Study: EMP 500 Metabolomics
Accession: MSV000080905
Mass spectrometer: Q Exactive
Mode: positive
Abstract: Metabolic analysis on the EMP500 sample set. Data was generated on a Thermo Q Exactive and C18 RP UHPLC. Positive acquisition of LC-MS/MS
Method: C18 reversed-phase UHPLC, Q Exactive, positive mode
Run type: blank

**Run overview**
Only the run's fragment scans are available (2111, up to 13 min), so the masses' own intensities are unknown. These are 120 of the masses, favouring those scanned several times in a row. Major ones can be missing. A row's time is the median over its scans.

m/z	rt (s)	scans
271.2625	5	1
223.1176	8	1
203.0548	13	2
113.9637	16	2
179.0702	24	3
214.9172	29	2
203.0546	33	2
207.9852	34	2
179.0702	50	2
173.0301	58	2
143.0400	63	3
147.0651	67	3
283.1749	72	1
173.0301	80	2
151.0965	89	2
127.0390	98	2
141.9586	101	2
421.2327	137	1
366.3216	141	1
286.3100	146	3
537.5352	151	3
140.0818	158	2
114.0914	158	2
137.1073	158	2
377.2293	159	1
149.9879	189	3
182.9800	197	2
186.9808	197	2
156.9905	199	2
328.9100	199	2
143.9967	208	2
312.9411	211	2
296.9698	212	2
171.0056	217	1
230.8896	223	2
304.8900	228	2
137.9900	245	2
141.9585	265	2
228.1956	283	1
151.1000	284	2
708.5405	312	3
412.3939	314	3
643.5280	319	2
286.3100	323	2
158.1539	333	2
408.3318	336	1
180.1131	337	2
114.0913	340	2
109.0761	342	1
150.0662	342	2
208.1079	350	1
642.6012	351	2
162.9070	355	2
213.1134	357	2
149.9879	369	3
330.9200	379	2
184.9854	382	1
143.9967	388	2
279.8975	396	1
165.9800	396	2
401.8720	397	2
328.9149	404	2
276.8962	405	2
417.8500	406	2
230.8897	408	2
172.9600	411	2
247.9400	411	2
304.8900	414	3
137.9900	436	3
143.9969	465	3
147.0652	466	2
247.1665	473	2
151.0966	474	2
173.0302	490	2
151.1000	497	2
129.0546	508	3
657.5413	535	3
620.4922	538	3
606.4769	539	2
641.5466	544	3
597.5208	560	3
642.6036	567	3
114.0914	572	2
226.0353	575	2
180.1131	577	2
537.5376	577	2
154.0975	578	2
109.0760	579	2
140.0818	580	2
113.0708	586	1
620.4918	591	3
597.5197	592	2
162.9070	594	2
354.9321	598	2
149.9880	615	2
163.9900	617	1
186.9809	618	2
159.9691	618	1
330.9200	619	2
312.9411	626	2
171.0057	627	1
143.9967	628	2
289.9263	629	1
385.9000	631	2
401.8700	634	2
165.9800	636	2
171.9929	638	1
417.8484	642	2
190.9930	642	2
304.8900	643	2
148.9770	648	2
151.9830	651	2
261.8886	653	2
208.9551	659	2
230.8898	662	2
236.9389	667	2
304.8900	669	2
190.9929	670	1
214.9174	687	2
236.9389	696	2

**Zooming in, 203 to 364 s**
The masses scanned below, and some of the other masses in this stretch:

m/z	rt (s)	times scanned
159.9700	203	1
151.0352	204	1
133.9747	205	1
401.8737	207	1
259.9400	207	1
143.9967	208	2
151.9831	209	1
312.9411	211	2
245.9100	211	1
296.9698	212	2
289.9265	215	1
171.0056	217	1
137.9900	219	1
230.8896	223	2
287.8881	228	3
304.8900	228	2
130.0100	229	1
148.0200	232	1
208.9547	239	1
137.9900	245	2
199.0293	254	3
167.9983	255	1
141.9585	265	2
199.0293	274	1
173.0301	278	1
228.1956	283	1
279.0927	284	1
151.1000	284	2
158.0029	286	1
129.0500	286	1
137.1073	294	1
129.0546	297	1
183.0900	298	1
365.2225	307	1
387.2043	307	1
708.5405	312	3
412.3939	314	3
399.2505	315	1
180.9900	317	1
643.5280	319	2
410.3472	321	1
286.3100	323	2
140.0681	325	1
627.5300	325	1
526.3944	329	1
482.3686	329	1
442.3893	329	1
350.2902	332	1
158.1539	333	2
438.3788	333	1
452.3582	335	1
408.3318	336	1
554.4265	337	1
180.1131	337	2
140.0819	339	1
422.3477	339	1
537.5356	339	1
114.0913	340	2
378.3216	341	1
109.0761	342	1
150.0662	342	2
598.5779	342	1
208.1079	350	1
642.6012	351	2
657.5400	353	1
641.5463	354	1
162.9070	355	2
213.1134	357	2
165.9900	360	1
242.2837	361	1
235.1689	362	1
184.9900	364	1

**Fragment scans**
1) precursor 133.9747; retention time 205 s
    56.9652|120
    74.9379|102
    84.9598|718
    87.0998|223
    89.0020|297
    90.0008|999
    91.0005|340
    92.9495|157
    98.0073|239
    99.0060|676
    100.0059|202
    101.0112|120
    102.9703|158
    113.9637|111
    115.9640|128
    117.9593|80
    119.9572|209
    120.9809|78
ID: Mass differences fit H2O to 115.9640. Formula: undetermined. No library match.

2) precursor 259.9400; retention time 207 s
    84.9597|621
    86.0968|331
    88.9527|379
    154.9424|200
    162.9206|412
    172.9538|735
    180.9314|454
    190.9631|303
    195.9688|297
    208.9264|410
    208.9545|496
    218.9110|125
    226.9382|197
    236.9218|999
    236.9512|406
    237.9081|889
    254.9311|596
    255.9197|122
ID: Likely inorganic or metal-containing ion. (p = 0.80)

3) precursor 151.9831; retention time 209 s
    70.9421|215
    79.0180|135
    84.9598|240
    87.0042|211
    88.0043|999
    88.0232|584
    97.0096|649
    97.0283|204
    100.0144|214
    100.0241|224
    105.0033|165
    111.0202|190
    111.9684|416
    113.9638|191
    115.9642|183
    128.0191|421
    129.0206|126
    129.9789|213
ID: Formula: undetermined. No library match.

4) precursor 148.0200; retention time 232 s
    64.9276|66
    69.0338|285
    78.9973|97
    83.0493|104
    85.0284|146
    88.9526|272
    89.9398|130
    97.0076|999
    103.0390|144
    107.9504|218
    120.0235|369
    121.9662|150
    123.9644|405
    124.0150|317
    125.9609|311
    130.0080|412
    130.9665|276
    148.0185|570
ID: Low-mass fragments fit 103.0390 C4H7O3+, 85.0284 C4H5O2+, 83.0493 C5H7O+, 69.0338 C4H5O+. Formula: undetermined. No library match.

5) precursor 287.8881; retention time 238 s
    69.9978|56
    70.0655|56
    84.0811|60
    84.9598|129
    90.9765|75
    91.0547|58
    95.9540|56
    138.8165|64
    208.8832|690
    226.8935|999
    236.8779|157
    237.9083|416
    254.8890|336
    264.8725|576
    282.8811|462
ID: Likely inorganic or metal-containing ion. (p = 0.80)

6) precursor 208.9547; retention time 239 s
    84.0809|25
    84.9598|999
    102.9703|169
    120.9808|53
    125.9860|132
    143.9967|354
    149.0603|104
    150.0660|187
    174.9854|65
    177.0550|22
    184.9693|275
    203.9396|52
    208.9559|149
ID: Likely inorganic or metal-containing ion. (p = 0.80)

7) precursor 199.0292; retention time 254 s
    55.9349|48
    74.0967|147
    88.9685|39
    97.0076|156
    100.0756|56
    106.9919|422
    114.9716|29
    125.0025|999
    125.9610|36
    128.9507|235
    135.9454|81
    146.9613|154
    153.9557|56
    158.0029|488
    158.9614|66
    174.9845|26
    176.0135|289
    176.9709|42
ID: Formula: undetermined. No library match.

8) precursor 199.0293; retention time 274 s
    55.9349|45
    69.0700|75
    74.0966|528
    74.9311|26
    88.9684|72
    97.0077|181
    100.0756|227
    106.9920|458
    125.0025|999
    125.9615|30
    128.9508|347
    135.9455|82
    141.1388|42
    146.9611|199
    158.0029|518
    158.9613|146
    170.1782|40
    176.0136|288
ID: Formula: undetermined. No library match.

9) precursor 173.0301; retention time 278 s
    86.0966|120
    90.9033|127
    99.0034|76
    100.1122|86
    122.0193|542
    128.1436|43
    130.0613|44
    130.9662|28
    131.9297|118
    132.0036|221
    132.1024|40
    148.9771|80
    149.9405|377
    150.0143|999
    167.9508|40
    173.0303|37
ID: Formula: undetermined. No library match.

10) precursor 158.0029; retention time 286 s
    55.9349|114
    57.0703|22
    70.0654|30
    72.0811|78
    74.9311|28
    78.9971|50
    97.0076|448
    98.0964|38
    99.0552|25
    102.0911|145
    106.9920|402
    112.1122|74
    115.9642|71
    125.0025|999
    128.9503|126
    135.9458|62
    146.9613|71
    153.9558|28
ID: Formula: undetermined. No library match.

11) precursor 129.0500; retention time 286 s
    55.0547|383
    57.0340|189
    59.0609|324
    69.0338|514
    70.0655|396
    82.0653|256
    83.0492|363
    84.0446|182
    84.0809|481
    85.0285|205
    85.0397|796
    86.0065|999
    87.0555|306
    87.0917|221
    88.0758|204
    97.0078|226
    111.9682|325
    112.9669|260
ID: Low-mass fragments fit 82.0653 C5H8N+, 70.0655 C4H8N+, 59.0609 C2H7N2+, 55.0547 C4H7+. Formula: undetermined. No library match.

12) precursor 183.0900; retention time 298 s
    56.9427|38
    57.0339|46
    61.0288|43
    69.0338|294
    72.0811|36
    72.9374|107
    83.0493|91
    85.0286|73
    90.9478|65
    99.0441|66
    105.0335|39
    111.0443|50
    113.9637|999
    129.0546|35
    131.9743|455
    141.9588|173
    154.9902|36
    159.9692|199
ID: Low-mass fragments fit 111.0443 C6H7O2+. Formula: undetermined. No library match.

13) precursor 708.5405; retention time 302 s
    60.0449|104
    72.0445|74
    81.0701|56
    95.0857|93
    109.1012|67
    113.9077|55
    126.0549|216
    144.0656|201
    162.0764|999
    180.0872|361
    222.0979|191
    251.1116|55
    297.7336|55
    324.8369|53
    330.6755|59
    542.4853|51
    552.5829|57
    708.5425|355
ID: [M+H]+ of C41H73NO8; probably Bacteriohopanetetrol carbapseudopentose ether, CC(CCC(O)C(O)C(O)COC1C(N)C(O)C(O)C1(O)CO)C1CCC2(C)C1CCC1(C)C2CCC2C3(C)CCCC(C)(C)C3CCC21C or a near isomer. (p = 0.87). Likely class: Prenol lipids.
Possible structures for C41H73NO8 [M+H]+ (probability): Bacteriohopanetetrol carbapseudopentose ether, CC(CCC(O)C(O)C(O)COC1C(N)C(O)C(O)C1(O)CO)C1CCC2(C)C1CCC1(C)C2CCC2C3(C)CCCC(C)(C)C3CCC21C, p=36%; Bacteriohopanetetrol glucosamine, CC(CCC(O)C(O)C(O)COC1OC(CO)C(O)C(O)C1N)C1CCC2(C)C1CCC1(C)C2CCC2C3(C)CCCC(C)(C)C3CCC21C, p=4%; not listed, p=60%
Peaks: 708.5425: precursor; 222.0979: C8H16NO6+; 180.0872: C6H14NO5+; 162.0764: C6H12NO4+; 144.0656: C6H10NO3+; 126.0549: C6H8NO2+; 109.1012: C8H13+; 95.0857: C7H11+; 81.0701: C6H9+; 72.0445: C3H6NO+; 60.0449: C2H6NO+

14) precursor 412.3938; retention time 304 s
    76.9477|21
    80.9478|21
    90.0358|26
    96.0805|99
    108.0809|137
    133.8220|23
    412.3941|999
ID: Candidate ion formulas, none certain: C29H50N+ 0.63. Under C29H50N+: fragment formulas: 108.0809 C7H10N+, 96.0805 C6H10N+. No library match.

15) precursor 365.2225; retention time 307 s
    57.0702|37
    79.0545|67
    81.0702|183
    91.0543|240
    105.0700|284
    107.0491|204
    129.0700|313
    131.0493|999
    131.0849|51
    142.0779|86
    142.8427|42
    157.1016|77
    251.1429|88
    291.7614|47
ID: Tentative composition C23H29N2O2+. (p = 0.81).
Peaks: 251.1429: C18H19O+; 157.1016: C12H13+; 131.0849: C10H11+; 131.0493: C9H7O+; 129.0700: C10H9+; 107.0491: C7H7O+; 105.0700: C8H9+; 91.0543: C7H7+; 81.0702: C6H9+; 79.0545: C6H7+

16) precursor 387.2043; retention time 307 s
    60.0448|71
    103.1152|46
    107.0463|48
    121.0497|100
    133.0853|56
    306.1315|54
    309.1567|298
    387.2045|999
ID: Tentative composition C23H28N2NaO2+. This ion alone may not settle the call. (p = 0.79).
Peaks: 387.2045: precursor; 309.1567: C17H22N2NaO2+; 107.0463: C5H8NaO+; 60.0448: C2H6NO+

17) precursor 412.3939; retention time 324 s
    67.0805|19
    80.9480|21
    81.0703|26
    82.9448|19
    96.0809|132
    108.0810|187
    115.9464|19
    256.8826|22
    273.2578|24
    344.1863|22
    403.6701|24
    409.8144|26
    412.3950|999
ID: Candidate ion formulas, none certain: C29H50N+ 0.72. Under C29H50N+: fragment formulas: 273.2578 C20H33+, 108.0810 C7H10N+, 96.0809 C6H10N+, 81.0703 C6H9+. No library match.

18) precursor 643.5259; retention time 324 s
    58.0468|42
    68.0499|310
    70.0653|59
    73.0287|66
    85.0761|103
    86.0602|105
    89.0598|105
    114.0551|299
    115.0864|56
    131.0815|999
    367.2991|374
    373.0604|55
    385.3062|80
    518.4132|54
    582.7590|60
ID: Low-mass fragments fit 131.0815 C5H11N2O2+, 115.0864 C5H11N2O+, 114.0551 C5H8NO2+, 89.0598 C4H9O2+, 86.0602 C4H8NO+, 85.0761 C4H9N2+, 73.0287 C3H5O2+, 70.0653 C4H8N+, 68.0499 C4H6N+. Formula: undetermined. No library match.

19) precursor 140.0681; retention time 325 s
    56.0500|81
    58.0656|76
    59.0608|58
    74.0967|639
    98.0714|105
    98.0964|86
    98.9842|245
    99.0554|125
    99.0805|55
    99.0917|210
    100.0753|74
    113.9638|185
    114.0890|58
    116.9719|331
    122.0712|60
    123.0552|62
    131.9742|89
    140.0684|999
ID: Low-mass fragments fit 99.0554 C4H7N2O+, 98.0714 C4H8N3+, 58.0656 C3H8N+, 56.0500 C3H6N+. Formula: undetermined. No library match.

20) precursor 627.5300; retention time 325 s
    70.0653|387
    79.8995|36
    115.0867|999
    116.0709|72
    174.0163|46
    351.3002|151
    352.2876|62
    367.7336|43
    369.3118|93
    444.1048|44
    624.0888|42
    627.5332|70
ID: Likely formula C36H70N2O6 ([M+H]+, ion C36H71N2O6+). (p = 0.90). Likely class: Carboxylic acids and derivatives.
Peaks: 627.5332: precursor; 369.3118: C21H41N2O3+; 351.3002: C21H39N2O2+; 116.0709: C5H10NO2+; 115.0867: C5H11N2O+; 70.0653: C4H8N+

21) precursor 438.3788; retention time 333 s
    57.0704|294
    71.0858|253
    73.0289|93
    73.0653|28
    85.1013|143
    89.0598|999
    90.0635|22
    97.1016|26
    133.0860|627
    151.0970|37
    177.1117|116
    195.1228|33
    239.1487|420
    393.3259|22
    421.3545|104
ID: Likely formula C23H48O6 ([M+NH4]+, ion C23H52NO6+). (p = 0.90). Likely class: Organooxygen compounds.
Peaks: 421.3545: C23H49O6+; 239.1487: C10H23O6+; 85.1013: C6H13+; 73.0289: C3H5O2+; 71.0858: C5H11+; 57.0704: C4H9+

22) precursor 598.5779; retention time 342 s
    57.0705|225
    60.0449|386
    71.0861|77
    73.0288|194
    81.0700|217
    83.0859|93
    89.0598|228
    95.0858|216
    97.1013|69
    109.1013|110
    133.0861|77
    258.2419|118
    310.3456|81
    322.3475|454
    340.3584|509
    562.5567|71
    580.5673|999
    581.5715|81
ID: Probably Cer 37:0;O3, C37H75NO4, as [M+H]+. (p = 0.75).
Peaks: 580.5673: C37H74NO3+; 562.5567: C37H72NO2+; 340.3584: C22H46NO+; 322.3475: C22H44N+; 258.2419: C15H32NO2+; 109.1013: C8H13+; 97.1013: C7H13+; 95.0858: C7H11+; 83.0859: C6H11+; 81.0700: C6H9+; 73.0288: C3H5O2+; 71.0861: C5H11+; 60.0449: C2H6NO+; 57.0705: C4H9+

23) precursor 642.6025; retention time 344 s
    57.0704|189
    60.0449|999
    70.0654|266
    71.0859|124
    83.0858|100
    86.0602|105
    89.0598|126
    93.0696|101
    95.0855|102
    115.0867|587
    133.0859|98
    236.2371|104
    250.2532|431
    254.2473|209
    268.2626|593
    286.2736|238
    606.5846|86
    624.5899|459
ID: Probably Cer 39:0;O4, C39H79NO5, as [M+H]+. (p = 0.86).
Peaks: 606.5846: C39H76NO3+; 286.2736: C17H36NO2+; 268.2626: C17H34NO+; 254.2473: C16H32NO+; 250.2532: C17H32N+; 236.2371: C16H30N+; 95.0855: C7H11+; 93.0696: C7H9+; 86.0602: C4H8NO+; 83.0858: C6H11+; 71.0859: C5H11+; 70.0654: C4H8N+; 60.0449: C2H6NO+; 57.0704: C4H9+

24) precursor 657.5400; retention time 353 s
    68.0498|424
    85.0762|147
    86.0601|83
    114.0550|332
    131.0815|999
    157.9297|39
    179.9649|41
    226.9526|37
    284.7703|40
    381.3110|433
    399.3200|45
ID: Candidate ion formulas, none certain: C37H73N2O7+ 0.52. Under C37H73N2O7+: assigned ions: 381.3110 C22H41N2O3+, 131.0815 C5H11N2O2+, 114.0550 C5H8NO2+, 86.0601 C4H8NO+, 85.0762 C4H9N2+, 68.0498 C4H6N+. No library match.

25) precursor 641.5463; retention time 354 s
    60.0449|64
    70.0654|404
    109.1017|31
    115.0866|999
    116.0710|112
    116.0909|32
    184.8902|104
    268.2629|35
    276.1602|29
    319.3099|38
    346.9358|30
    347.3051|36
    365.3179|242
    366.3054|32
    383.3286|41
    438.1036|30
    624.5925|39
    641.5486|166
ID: Likely formula C37H72N2O6 ([M+H]+, ion C37H73N2O6+). (p = 0.89). Likely class: Carboxylic acids and derivatives.
Possible structures for C37H72N2O6 [M+H]+ (probability): CC(C)CCCCCCCCCCCC(CC(=O)NC(CCCN)C(=O)O)OC(=O)CC(O)CCCCCCCCCC(C)C (in silico), p=12%; CC(C)CCCCCCCCCCCC(O)CC(=O)NC(CCCN)C(=O)OC(CCCCCCCCCC(C)C)CC(=O)O (in silico), p=4%; not listed, p=84%
Peaks: 641.5486: precursor; 383.3286: C22H43N2O3+; 365.3179: C22H41N2O2+; 116.0710: C5H10NO2+; 115.0866: C5H11N2O+; 70.0654: C4H8N+; 60.0449: C2H6NO+

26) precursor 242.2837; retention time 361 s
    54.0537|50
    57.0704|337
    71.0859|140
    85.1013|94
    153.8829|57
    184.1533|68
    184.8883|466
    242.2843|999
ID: The ion is C16H36N+.

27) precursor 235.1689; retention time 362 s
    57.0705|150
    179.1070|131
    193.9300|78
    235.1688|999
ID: [M+H]+ of C15H22O2; a weak lead is 3,5-Ditert-butyl-4-hydroxybenzaldehyde, CC(C)(C)c1cc(C=O)cc(C(C)(C)C)c1O or something close to it. (p = 0.63).
Possible structures for C15H22O2 [M+H]+ (probability): 3,5-Ditert-butyl-4-hydroxybenzaldehyde, CC(C)(C)c1cc(C=O)cc(C(C)(C)C)c1O, p=49%; 3,5-Di-tert-butylsalicylaldehyde, CC(C)(C)c1cc(C=O)c(O)c(C(C)(C)C)c1, p=17%; not listed, p=34%
Peaks: 235.1688: precursor; 179.1070: C11H15O2+; 57.0705: C4H9+

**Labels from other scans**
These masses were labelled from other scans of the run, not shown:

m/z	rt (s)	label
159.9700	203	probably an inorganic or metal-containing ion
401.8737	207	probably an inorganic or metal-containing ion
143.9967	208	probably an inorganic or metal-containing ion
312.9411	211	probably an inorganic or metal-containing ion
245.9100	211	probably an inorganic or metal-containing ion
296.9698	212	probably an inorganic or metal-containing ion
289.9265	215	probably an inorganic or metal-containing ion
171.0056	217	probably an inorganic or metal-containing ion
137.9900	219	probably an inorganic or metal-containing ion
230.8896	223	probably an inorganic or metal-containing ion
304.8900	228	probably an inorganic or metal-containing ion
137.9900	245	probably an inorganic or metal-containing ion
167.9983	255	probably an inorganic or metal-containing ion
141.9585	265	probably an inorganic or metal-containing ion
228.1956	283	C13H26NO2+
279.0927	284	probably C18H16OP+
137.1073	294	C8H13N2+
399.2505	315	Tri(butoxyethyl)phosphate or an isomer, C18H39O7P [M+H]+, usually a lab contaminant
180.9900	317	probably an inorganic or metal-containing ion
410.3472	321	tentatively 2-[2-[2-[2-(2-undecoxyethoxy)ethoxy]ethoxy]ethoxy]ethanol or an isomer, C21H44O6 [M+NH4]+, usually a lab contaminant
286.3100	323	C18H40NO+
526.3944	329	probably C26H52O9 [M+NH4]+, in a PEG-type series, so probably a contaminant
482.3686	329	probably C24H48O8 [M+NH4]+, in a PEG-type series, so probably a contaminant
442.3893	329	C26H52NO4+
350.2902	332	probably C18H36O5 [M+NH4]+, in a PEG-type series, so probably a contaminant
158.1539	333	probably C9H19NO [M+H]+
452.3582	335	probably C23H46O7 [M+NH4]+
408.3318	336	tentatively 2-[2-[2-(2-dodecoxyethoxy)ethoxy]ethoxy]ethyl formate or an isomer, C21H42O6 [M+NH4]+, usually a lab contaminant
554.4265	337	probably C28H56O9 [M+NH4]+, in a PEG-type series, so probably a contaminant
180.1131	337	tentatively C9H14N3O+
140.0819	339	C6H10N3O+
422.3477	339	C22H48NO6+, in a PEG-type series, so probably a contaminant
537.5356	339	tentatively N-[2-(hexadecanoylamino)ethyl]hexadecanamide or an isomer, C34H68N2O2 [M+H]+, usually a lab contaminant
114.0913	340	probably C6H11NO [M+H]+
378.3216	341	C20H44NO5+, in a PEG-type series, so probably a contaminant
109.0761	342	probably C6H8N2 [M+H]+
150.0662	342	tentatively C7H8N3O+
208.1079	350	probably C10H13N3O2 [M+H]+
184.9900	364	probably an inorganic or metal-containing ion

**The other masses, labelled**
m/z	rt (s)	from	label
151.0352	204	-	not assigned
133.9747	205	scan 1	not assigned
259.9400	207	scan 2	probably an inorganic or metal-containing ion
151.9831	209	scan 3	not assigned
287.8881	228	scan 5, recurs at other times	probably an inorganic or metal-containing ion (perhaps background, or a peak's tail)
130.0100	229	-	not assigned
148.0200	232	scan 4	not assigned
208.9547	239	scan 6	probably an inorganic or metal-containing ion
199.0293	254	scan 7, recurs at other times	not assigned (perhaps background, or a peak's tail)
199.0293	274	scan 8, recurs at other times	not assigned (perhaps background, or a peak's tail)
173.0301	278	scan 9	not assigned
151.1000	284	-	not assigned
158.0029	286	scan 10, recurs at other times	not assigned (perhaps background, or a peak's tail)
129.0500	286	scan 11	not assigned
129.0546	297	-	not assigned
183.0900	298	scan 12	not assigned
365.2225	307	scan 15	tentatively C23H29N2O2+
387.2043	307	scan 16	tentatively C23H28N2NaO2+
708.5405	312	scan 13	likely Bacteriohopanetetrol carbapseudopentose ether or an isomer, C41H73NO8 [M+H]+
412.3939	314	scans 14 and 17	not assigned
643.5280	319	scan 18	not assigned
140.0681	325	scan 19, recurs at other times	not assigned (perhaps background, or a peak's tail)
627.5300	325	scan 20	probably C36H70N2O6 [M+H]+
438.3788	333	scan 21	probably C23H48O6 [M+NH4]+
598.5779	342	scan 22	likely Cer 37:0;O3, C37H75NO4 [M+H]+
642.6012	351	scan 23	likely Cer 39:0;O4, C39H79NO5 [M+H]+
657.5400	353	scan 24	not assigned
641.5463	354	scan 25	probably C37H72N2O6 [M+H]+
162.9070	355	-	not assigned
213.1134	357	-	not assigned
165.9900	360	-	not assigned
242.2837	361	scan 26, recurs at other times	probably C16H36N+ (perhaps background, or a peak's tail)
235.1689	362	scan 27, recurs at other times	tentatively 3,5-Ditert-butyl-4-hydroxybenzaldehyde or an isomer, C15H22O2 [M+H]+, usually a lab contaminant (perhaps background, or a peak's tail)